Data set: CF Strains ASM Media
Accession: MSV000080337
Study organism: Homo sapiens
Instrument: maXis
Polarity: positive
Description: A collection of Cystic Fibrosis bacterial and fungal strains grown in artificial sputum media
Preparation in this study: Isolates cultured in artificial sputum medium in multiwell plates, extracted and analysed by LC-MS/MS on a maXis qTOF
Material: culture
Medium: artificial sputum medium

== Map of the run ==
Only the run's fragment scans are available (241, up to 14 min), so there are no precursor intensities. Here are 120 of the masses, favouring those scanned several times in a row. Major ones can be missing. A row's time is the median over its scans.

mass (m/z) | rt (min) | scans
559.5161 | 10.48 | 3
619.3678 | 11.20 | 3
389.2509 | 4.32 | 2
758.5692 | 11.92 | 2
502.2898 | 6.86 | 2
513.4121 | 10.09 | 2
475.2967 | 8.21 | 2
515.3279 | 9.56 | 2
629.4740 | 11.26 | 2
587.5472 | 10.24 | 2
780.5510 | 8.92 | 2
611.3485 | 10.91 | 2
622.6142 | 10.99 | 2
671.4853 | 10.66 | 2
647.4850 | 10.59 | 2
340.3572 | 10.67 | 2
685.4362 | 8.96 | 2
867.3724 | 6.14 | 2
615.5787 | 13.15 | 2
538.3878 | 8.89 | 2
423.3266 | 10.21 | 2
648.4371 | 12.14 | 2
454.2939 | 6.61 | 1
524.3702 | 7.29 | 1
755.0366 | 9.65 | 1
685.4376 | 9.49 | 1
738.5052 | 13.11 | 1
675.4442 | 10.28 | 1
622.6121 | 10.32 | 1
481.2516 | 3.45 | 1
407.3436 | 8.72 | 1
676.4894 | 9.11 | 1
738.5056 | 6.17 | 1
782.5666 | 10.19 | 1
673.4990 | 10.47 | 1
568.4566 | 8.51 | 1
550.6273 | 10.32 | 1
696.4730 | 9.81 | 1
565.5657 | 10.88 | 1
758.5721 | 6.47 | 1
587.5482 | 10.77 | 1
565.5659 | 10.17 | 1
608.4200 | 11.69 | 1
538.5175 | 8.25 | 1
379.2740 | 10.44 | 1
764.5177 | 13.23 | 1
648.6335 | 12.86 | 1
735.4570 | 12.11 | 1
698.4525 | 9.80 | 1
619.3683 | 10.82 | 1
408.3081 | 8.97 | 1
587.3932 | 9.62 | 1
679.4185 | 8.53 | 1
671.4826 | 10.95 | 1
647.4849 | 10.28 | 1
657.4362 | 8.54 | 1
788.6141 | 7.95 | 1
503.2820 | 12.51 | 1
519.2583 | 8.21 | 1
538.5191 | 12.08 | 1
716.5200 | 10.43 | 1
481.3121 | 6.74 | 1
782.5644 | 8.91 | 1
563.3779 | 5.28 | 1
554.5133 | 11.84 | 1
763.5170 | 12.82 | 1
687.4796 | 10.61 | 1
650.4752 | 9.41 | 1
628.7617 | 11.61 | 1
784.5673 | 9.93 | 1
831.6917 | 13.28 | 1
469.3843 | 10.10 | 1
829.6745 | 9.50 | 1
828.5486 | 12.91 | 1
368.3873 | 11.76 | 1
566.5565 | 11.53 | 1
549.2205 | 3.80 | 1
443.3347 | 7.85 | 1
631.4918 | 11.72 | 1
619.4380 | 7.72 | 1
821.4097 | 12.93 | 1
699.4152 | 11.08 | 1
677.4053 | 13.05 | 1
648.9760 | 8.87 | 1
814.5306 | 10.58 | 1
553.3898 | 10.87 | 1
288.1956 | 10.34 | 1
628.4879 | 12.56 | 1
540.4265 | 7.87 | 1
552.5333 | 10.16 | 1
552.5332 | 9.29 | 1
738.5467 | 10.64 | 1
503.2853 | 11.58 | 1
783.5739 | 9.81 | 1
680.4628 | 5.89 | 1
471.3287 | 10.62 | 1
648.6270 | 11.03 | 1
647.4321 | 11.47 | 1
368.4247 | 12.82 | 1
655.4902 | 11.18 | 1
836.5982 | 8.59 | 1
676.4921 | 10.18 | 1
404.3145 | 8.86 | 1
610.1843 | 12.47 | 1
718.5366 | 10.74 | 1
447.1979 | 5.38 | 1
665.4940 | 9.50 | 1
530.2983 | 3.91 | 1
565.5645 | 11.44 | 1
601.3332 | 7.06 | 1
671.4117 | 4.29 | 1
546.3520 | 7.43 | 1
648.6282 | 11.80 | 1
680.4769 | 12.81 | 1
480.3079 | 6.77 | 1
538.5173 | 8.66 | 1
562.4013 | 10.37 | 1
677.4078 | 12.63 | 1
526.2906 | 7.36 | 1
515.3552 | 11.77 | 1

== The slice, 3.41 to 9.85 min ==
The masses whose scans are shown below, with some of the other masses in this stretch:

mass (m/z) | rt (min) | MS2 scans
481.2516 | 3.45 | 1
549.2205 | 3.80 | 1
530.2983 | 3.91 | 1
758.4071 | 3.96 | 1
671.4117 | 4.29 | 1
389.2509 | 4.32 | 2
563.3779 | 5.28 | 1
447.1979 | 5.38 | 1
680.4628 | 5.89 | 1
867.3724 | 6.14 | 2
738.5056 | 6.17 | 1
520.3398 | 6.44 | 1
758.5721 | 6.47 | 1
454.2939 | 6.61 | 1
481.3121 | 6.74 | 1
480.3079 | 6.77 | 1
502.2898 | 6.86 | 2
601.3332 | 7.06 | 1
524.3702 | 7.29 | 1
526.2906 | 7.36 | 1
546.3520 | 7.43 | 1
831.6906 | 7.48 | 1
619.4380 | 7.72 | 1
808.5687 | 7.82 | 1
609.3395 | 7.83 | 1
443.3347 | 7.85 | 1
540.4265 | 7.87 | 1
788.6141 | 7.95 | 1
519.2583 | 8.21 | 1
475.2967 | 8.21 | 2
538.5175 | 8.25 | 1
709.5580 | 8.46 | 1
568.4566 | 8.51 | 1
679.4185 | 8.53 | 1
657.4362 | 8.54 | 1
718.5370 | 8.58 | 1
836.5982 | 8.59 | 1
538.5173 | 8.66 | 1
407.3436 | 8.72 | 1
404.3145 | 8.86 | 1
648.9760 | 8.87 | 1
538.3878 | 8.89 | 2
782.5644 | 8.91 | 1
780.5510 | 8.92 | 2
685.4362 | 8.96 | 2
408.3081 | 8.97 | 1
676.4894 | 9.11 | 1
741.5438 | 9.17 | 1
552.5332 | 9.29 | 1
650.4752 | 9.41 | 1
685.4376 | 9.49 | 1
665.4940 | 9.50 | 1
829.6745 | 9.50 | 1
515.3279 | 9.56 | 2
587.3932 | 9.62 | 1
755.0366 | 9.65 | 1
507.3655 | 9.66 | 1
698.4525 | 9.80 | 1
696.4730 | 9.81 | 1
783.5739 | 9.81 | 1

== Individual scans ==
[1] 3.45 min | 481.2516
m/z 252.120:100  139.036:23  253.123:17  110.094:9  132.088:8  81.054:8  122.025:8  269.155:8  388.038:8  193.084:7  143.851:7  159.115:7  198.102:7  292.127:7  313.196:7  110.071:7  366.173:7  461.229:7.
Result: No formula scored well. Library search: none.

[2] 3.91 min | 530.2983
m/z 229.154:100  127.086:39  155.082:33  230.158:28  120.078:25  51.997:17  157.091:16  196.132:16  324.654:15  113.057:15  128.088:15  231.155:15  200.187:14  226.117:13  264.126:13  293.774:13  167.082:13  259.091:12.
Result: Best ion formula, uncertain: C27H40N5O6+. This scan alone may not settle the call. (p = 0.80).
Fragment ions:
  127.086: C6H11N2O+
  155.082: C7H11N2O2+
  167.082: C8H11N2O2+
  200.187: C9H22N5+
  226.117: C10H16N3O3+
  259.091: C10H15N2O6+
Chance of each structure for C27H39N5O6 [M+H]+:
  10% CCC(C)C(NC(=O)C1CCCN1C(=O)C(Cc1ccccc1)NC(=O)C1CCCN1C(=O)CN)C(=O)O
  5% CC(C)CC(NC(=O)C1CCCN1C(=O)C(Cc1ccccc1)NC(=O)C1CCCN1C(=O)CN)C(=O)O
  85% other

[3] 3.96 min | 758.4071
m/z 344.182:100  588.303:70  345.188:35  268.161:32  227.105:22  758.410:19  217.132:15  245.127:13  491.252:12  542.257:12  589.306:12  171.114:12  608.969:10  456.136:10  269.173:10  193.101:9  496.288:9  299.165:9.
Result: C37H56N7O10+; most likely C37H55N7O10 as [M+H]+. No structure assigned. This scan alone may not settle the call. (p = 0.79).
Fragment ions:
  171.114: C8H15N2O2+
  193.101: C15H13+
  268.161: C8H22N5O5+
  299.165: C19H23O3+
  456.136: C17H22N5O10+
  758.410: precursor
Chance of each structure for C37H55N7O10 [M+H]+:
  16% CC(NC(=O)C(N)C(C)C)C(=O)N1CCCC1C(=O)NC(Cc1ccccc1)C(=O)N1CCCC1C(=O)NC(CCC(=O)O)C(=O)NC(C(=O)O)C(C)C (in silico)
  84% other

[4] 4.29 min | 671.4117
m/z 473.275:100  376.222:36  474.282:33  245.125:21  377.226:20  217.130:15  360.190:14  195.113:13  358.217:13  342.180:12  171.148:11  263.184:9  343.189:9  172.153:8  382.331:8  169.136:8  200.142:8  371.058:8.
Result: Best ion formula, uncertain: C35H55N6O7+. (p = 0.57).
Fragment ions:
  171.148: C9H19N2O+
  195.113: C10H15N2O2+
  200.142: C14H18N+
  217.130: C8H17N4O3+
  245.125: C9H17N4O4+
  342.180: C19H24N3O3+
  358.217: C25H28NO+
  377.226: C17H33N2O7+
  382.331: C23H44NO3+
  474.282: C27H40NO6+ (C8H15N5O lost)
Chance of each structure for C35H54N6O7 [M+H]+:
  15% CC(C)CC(NC(=O)C(Cc1ccccc1)NC(=O)C1CCCN1C(=O)C1CCCN1C(=O)C(NC(=O)C(N)C(C)C)C(C)C)C(=O)O
  85% other

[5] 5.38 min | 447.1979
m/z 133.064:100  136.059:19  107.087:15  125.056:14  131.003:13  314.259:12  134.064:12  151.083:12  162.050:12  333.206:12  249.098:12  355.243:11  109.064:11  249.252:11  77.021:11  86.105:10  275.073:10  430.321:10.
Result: Tentatively Didrovaltrate, CC(=O)OC1CC2C(COC(=O)CC(C)C)=COC(OC(=O)CC(C)C)C2C12CO2 (C22H32O8, [M+Na]+). (p = 0.57).
Fragment ions:
  107.087: C8H11+
  109.064: C7H9O+
  125.056: C5H10NaO2+
  133.064: C9H9O+
  249.098: C10H17O7+ (C12H15NaO lost)
  275.073: C9H16NaO8+ (C13H16 lost)
Chance of each structure for C22H32O8 [M+Na]+:
  57% Didrovaltrate, CC(=O)OC1CC2C(COC(=O)CC(C)C)=COC(OC(=O)CC(C)C)C2C12CO2
  43% other

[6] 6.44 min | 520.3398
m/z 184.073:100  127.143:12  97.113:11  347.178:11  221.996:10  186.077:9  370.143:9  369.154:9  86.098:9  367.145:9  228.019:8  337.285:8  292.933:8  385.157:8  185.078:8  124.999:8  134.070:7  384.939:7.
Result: C26H51NO7P+; most likely C26H50NO7P as [M+H]+. No structure assigned. (p = 0.80).
Fragment ions:
  124.999: C2H6O4P+
  184.073: C5H15NO4P+
  337.285: C18H42O3P+ (C8H9NO4 lost)

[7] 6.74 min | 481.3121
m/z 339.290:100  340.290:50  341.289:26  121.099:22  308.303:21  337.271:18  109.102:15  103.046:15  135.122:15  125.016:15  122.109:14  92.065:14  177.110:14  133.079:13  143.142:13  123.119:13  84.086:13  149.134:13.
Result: Best ion formula, uncertain: C23H47NO7P+. The selected precursor is its M+1 isotope peak.

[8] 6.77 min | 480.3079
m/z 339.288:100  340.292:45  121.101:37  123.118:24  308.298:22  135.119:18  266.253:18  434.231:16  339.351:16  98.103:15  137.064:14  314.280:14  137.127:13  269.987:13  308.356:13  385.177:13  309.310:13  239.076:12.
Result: Composition C23H47NO7P+; not identified further.

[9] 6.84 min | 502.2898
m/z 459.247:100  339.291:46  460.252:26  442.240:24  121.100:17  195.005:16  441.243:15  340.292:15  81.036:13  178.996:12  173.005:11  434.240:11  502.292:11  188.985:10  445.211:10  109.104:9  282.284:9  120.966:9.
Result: Probably LPE 18:1, C23H46NO7P, as [M+Na]+. (p = 0.74).
Fragment ions:
  121.100: C9H13+
  339.291: C21H39O3+ (C2H7NNaO4P lost)
  459.247: C21H41NaO7P+ (C2H5N lost)
  502.292: precursor

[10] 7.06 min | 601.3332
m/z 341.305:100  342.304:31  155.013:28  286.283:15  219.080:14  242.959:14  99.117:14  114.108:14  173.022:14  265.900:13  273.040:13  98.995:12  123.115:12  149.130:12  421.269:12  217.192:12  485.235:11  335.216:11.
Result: Tentatively the lipid LPI 18:0 (C27H53O12P, [M+H]+). (p = 0.57).
Fragment ions:
  99.117: C7H15+
  341.305: C21H41O3+
  421.269: C21H42O6P+ (C6H12O6 lost)

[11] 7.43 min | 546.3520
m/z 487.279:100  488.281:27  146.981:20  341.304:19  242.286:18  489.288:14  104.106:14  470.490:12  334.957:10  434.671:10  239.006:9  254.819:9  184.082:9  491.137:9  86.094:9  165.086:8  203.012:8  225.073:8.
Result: Tentatively the lipid LPC 18:0 (C26H54NO7P, [M+Na]+). (p = 0.52).
Fragment ions:
  104.106: C5H14NO+
  146.981: C2H5NaO4P+
  242.286: C16H36N+
  341.304: C21H41O3+
  487.279: C23H45NaO7P+ (C3H9N lost)

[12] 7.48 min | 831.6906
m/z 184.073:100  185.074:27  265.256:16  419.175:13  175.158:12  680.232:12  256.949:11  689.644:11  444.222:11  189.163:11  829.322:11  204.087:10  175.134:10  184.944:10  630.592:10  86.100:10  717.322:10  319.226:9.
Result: Best ion formula, uncertain: C47H96N2O7P+. This scan alone may not settle the call. (p = 0.73).
Fragment ions:
  184.073: C5H15NO4P+
  189.163: C14H21+
  319.226: C20H31O3+
  630.592: C38H81NO3P+

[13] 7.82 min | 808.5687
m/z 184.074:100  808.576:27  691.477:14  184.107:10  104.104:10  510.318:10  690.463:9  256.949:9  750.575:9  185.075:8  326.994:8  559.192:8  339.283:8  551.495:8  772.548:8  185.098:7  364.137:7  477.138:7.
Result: C42H83NO11P+; most likely C42H82NO11P as [M+H]+. No structure assigned. (p = 0.77). Class: Glycerophospholipids.
Fragment ions:
  184.074: C5H15NO4P+
  510.318: C24H49NO8P+
  772.548: C42H79NO9P+ (2 H2O lost)
  808.576: precursor
Chance of each structure:
  45% CCCCCCCCCCCCCCCC(=O)OCC(COP(=O)([O-])OCC[N+](C)(C)C)OC(=O)CCCCCCCC1OOC(CCCCCCCC)O1 as [M+H]+
  11% CCCCCCCCCCCCCCCC(=O)OCC(COP(=O)(O)OCC[N+](C)(C)C)OC(=O)CCCCCCCC1OOOC1CCCCCCCC as [M]+
  44% other

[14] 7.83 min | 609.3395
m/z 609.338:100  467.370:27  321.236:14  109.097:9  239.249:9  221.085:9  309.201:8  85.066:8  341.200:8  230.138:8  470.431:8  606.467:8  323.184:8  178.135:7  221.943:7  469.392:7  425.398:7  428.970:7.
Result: Best ion formula, uncertain: C34H50NaO8+. Another ion of the same compound would help confirm this.

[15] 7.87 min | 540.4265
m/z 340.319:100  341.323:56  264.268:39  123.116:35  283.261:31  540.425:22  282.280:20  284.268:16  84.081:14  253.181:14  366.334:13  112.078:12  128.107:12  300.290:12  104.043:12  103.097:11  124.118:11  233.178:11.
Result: Best ion formula, uncertain: C31H58NO6+. (p = 0.57).
Fragment ions:
  84.081: C5H10N+
  123.116: C9H15+
  128.107: C7H14NO+
  253.181: C15H25O3+
  264.268: C18H34N+
  282.280: C18H36NO+
  300.290: C18H38NO2+
  340.319: C21H42NO2+
  366.334: C23H44NO2+ (C8H14O4 lost)
  540.425: precursor

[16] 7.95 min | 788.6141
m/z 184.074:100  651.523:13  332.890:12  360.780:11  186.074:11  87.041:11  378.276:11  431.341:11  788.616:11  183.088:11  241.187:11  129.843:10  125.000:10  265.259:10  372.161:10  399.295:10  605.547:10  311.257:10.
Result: Best ion formula, uncertain: C44H87NO8P+. (p = 0.74). Class: Glycerophospholipids.
Fragment ions:
  125.000: C2H6O4P+
  184.074: C5H15NO4P+
  311.257: C19H35O3+
  378.276: C19H41NO4P+
  788.616: precursor

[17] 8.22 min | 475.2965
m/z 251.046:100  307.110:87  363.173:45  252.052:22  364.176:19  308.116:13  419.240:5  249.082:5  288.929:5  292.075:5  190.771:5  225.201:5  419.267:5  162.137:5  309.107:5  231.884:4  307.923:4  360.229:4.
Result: Tentatively bis(2,4-ditert-butylphenyl) hydrogen phosphate, CC(C)(C)c1ccc(OP(=O)(O)Oc2ccc(C(C)(C)C)cc2C(C)(C)C)c(C(C)(C)C)c1 (C28H43O4P, [M+H]+). (p = 0.67). Class: Organic phosphoric acids and derivatives.
Fragment ions:
  251.046: C12H12O4P+
  307.110: C16H20O4P+ (C12H24 lost)
  363.173: C20H28O4P+ (C8H16 lost)
Chance of each structure for C28H43O4P [M+H]+:
  67% bis(2,4-ditert-butylphenyl) hydrogen phosphate, CC(C)(C)c1ccc(OP(=O)(O)Oc2ccc(C(C)(C)C)cc2C(C)(C)C)c(C(C)(C)C)c1
  33% other

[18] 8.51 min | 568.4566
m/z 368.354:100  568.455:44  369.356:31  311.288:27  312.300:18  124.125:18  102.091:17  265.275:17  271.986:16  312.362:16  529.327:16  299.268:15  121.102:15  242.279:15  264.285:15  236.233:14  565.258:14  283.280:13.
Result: Best ion formula, uncertain: C33H62NO6+. (p = 0.54).
Fragment ions:
  102.091: C5H12NO+
  121.102: C9H13+
  312.362: C21H46N+
  368.354: C23H46NO2+
  568.455: precursor

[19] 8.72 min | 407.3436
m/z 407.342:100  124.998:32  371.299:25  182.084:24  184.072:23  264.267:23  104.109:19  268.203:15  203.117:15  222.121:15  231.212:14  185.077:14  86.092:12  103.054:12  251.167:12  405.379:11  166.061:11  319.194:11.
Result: By mass alone: 103.054 C8H7+. No formula scored well. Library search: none.

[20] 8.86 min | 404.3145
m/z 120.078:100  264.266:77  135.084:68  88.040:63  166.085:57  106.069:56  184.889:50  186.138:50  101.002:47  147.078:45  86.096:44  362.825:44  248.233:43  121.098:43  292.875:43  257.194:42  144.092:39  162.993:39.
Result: Best ion formula, uncertain: C25H42NO3+. This scan alone may not settle the call. Much of the strong signal is not assigned to this ion.

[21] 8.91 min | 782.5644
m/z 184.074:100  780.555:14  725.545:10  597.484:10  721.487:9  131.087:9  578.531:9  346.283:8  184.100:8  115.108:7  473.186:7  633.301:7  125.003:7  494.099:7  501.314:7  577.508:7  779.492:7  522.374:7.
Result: Best ion formula, uncertain: C42H82NNaO8P+. (p = 0.66) Class: Glycerophospholipids.

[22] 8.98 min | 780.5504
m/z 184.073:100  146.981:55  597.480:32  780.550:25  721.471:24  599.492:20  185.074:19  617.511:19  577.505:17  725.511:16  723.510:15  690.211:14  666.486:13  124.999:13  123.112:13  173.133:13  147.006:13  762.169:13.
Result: Tentatively the lipid PC 36:5 (C44H78NO8P, [M+H]+). (p = 0.64).
Fragment ions:
  124.999: C2H6O4P+
  147.006: CH8O6P+
  173.133: C13H17+
  184.073: C5H15NO4P+
  666.486: C38H69NO6P+ (C6H10O2 lost)
  725.511: C41H74O8P+ (C3H5N lost)
  780.550: precursor

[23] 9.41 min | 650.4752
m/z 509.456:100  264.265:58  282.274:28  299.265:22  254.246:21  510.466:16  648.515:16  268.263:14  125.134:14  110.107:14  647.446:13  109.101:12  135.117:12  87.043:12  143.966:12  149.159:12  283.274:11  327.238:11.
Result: Best ion formula, uncertain: C34H69NO8P+. (p = 0.89). Class: Glycerophospholipids.
Fragment ions:
  87.043: C4H7O2+
  109.101: C8H13+
  135.117: C10H15+
  254.246: C16H32NO+
  268.263: C17H34NO+
  509.456: C32H61O4+ (C2H8NO4P lost)

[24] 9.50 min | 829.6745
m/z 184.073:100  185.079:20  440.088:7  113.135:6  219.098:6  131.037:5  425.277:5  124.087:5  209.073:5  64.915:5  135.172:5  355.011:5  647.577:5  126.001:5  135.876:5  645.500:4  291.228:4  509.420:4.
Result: Best ion formula, uncertain: C47H94N2O7P+. This scan alone may not settle the call. (p = 0.75).
Fragment ions:
  184.073: C5H15NO4P+
  291.228: C14H31N2O4+
  645.500: C35H70N2O6P+ (C12H24O lost)

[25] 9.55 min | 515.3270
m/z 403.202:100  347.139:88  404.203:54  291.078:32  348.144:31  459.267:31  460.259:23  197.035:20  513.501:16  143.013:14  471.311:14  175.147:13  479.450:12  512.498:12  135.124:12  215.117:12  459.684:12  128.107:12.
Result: Best ion formula, uncertain: C31H48O4P+. This scan alone may not settle the call.

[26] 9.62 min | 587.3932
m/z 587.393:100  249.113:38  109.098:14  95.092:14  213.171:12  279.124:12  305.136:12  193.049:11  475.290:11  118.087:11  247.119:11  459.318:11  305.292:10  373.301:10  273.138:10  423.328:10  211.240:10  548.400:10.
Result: By mass alone: 118.087 C5H12NO2+. No formula scored well. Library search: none.

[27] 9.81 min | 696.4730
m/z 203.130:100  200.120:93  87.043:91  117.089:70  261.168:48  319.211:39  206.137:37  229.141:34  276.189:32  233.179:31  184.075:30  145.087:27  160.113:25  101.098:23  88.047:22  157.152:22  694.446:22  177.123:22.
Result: By mass alone: 160.113 C11H14N+, 87.043 C4H7O2+. No formula scored well. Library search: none.

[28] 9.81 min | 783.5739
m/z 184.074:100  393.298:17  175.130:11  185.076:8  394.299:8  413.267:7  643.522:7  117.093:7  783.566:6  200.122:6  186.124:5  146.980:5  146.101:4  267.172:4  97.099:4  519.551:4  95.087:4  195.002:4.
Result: Tentatively the lipid PC 36:4 (C44H80NO8P, [M+H]+). The selected precursor is its M+1 isotope peak. (p = 0.67)

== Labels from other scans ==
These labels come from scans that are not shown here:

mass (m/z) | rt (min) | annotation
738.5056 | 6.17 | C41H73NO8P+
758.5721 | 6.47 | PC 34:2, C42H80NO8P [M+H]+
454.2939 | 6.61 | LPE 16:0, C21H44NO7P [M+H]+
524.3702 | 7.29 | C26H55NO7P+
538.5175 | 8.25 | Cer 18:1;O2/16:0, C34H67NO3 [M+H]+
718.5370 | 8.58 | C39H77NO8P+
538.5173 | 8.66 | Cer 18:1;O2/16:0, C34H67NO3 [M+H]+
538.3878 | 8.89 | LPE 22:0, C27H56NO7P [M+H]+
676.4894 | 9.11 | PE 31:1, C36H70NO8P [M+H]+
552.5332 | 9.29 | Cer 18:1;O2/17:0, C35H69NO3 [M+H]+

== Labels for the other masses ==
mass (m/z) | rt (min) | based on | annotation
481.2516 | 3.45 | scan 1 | unknown
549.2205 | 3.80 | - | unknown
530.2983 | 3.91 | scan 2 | tentatively C27H40N5O6+
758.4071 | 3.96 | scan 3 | probably C37H55N7O10 [M+H]+
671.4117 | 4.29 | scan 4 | tentatively C35H55N6O7+
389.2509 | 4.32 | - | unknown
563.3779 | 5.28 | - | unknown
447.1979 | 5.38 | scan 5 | tentatively Didrovaltrate, C22H32O8 [M+Na]+
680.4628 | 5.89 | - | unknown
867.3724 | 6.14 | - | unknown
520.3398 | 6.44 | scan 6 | probably C26H50NO7P [M+H]+
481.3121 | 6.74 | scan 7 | perhaps an isotope peak of C23H47NO7P+
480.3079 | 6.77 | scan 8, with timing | probably [M+H]+ of the molecule that gives 502.2898 (likely LPE 18:1)
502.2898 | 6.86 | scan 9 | likely LPE 18:1, C23H46NO7P [M+Na]+
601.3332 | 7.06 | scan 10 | tentatively LPI 18:0, C27H53O12P [M+H]+
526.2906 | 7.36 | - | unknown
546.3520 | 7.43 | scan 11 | tentatively LPC 18:0, C26H54NO7P [M+Na]+
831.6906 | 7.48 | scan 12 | tentatively C47H96N2O7P+
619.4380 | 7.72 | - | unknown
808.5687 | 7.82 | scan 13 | probably C42H82NO11P [M+H]+
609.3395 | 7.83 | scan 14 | tentatively C34H50NaO8+
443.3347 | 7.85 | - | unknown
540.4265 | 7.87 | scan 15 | tentatively C31H58NO6+
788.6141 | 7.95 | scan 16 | tentatively C44H87NO8P+
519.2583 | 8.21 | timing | probably [M+2Na-H]+ of the molecule that gives 475.2967 (C28H43O4P), usually a lab contaminant
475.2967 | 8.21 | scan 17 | tentatively bis(2,4-ditert-butylphenyl) hydrogen phosphate, C28H43O4P [M+H]+, usually a lab contaminant
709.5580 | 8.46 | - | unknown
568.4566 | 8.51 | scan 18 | tentatively C33H62NO6+
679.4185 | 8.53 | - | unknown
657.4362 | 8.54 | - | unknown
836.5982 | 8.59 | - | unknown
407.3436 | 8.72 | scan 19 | unknown
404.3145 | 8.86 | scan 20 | tentatively C25H42NO3+ (the spectrum may be mixed)
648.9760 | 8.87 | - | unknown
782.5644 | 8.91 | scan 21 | tentatively C42H82NNaO8P+
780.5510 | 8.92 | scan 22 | tentatively PC 36:5, C44H78NO8P [M+H]+
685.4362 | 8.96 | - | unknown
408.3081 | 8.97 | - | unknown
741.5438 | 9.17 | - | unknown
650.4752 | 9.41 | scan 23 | tentatively C34H69NO8P+
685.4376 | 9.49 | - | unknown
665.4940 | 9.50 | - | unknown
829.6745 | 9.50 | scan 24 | tentatively C47H94N2O7P+
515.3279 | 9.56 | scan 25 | tentatively C31H48O4P+
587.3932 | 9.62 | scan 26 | unknown
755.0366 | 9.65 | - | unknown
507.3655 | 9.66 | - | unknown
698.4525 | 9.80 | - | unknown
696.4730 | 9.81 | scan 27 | unknown
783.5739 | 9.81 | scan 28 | perhaps an isotope peak of C44H81NO8P+

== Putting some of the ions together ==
- At 6.86 min, 2 masses probably come from one molecule, likely LPE 18:1 (C23H46NO7P): 502.2898 [M+Na]+ and 480.3079 [M+H]+.
- At 8.21 min, 2 masses probably come from one molecule, tentatively bis(2,4-ditert-butylphenyl) hydrogen phosphate (C28H43O4P), usually a lab contaminant: 475.2967 [M+H]+ and 519.2583 [M+2Na-H]+.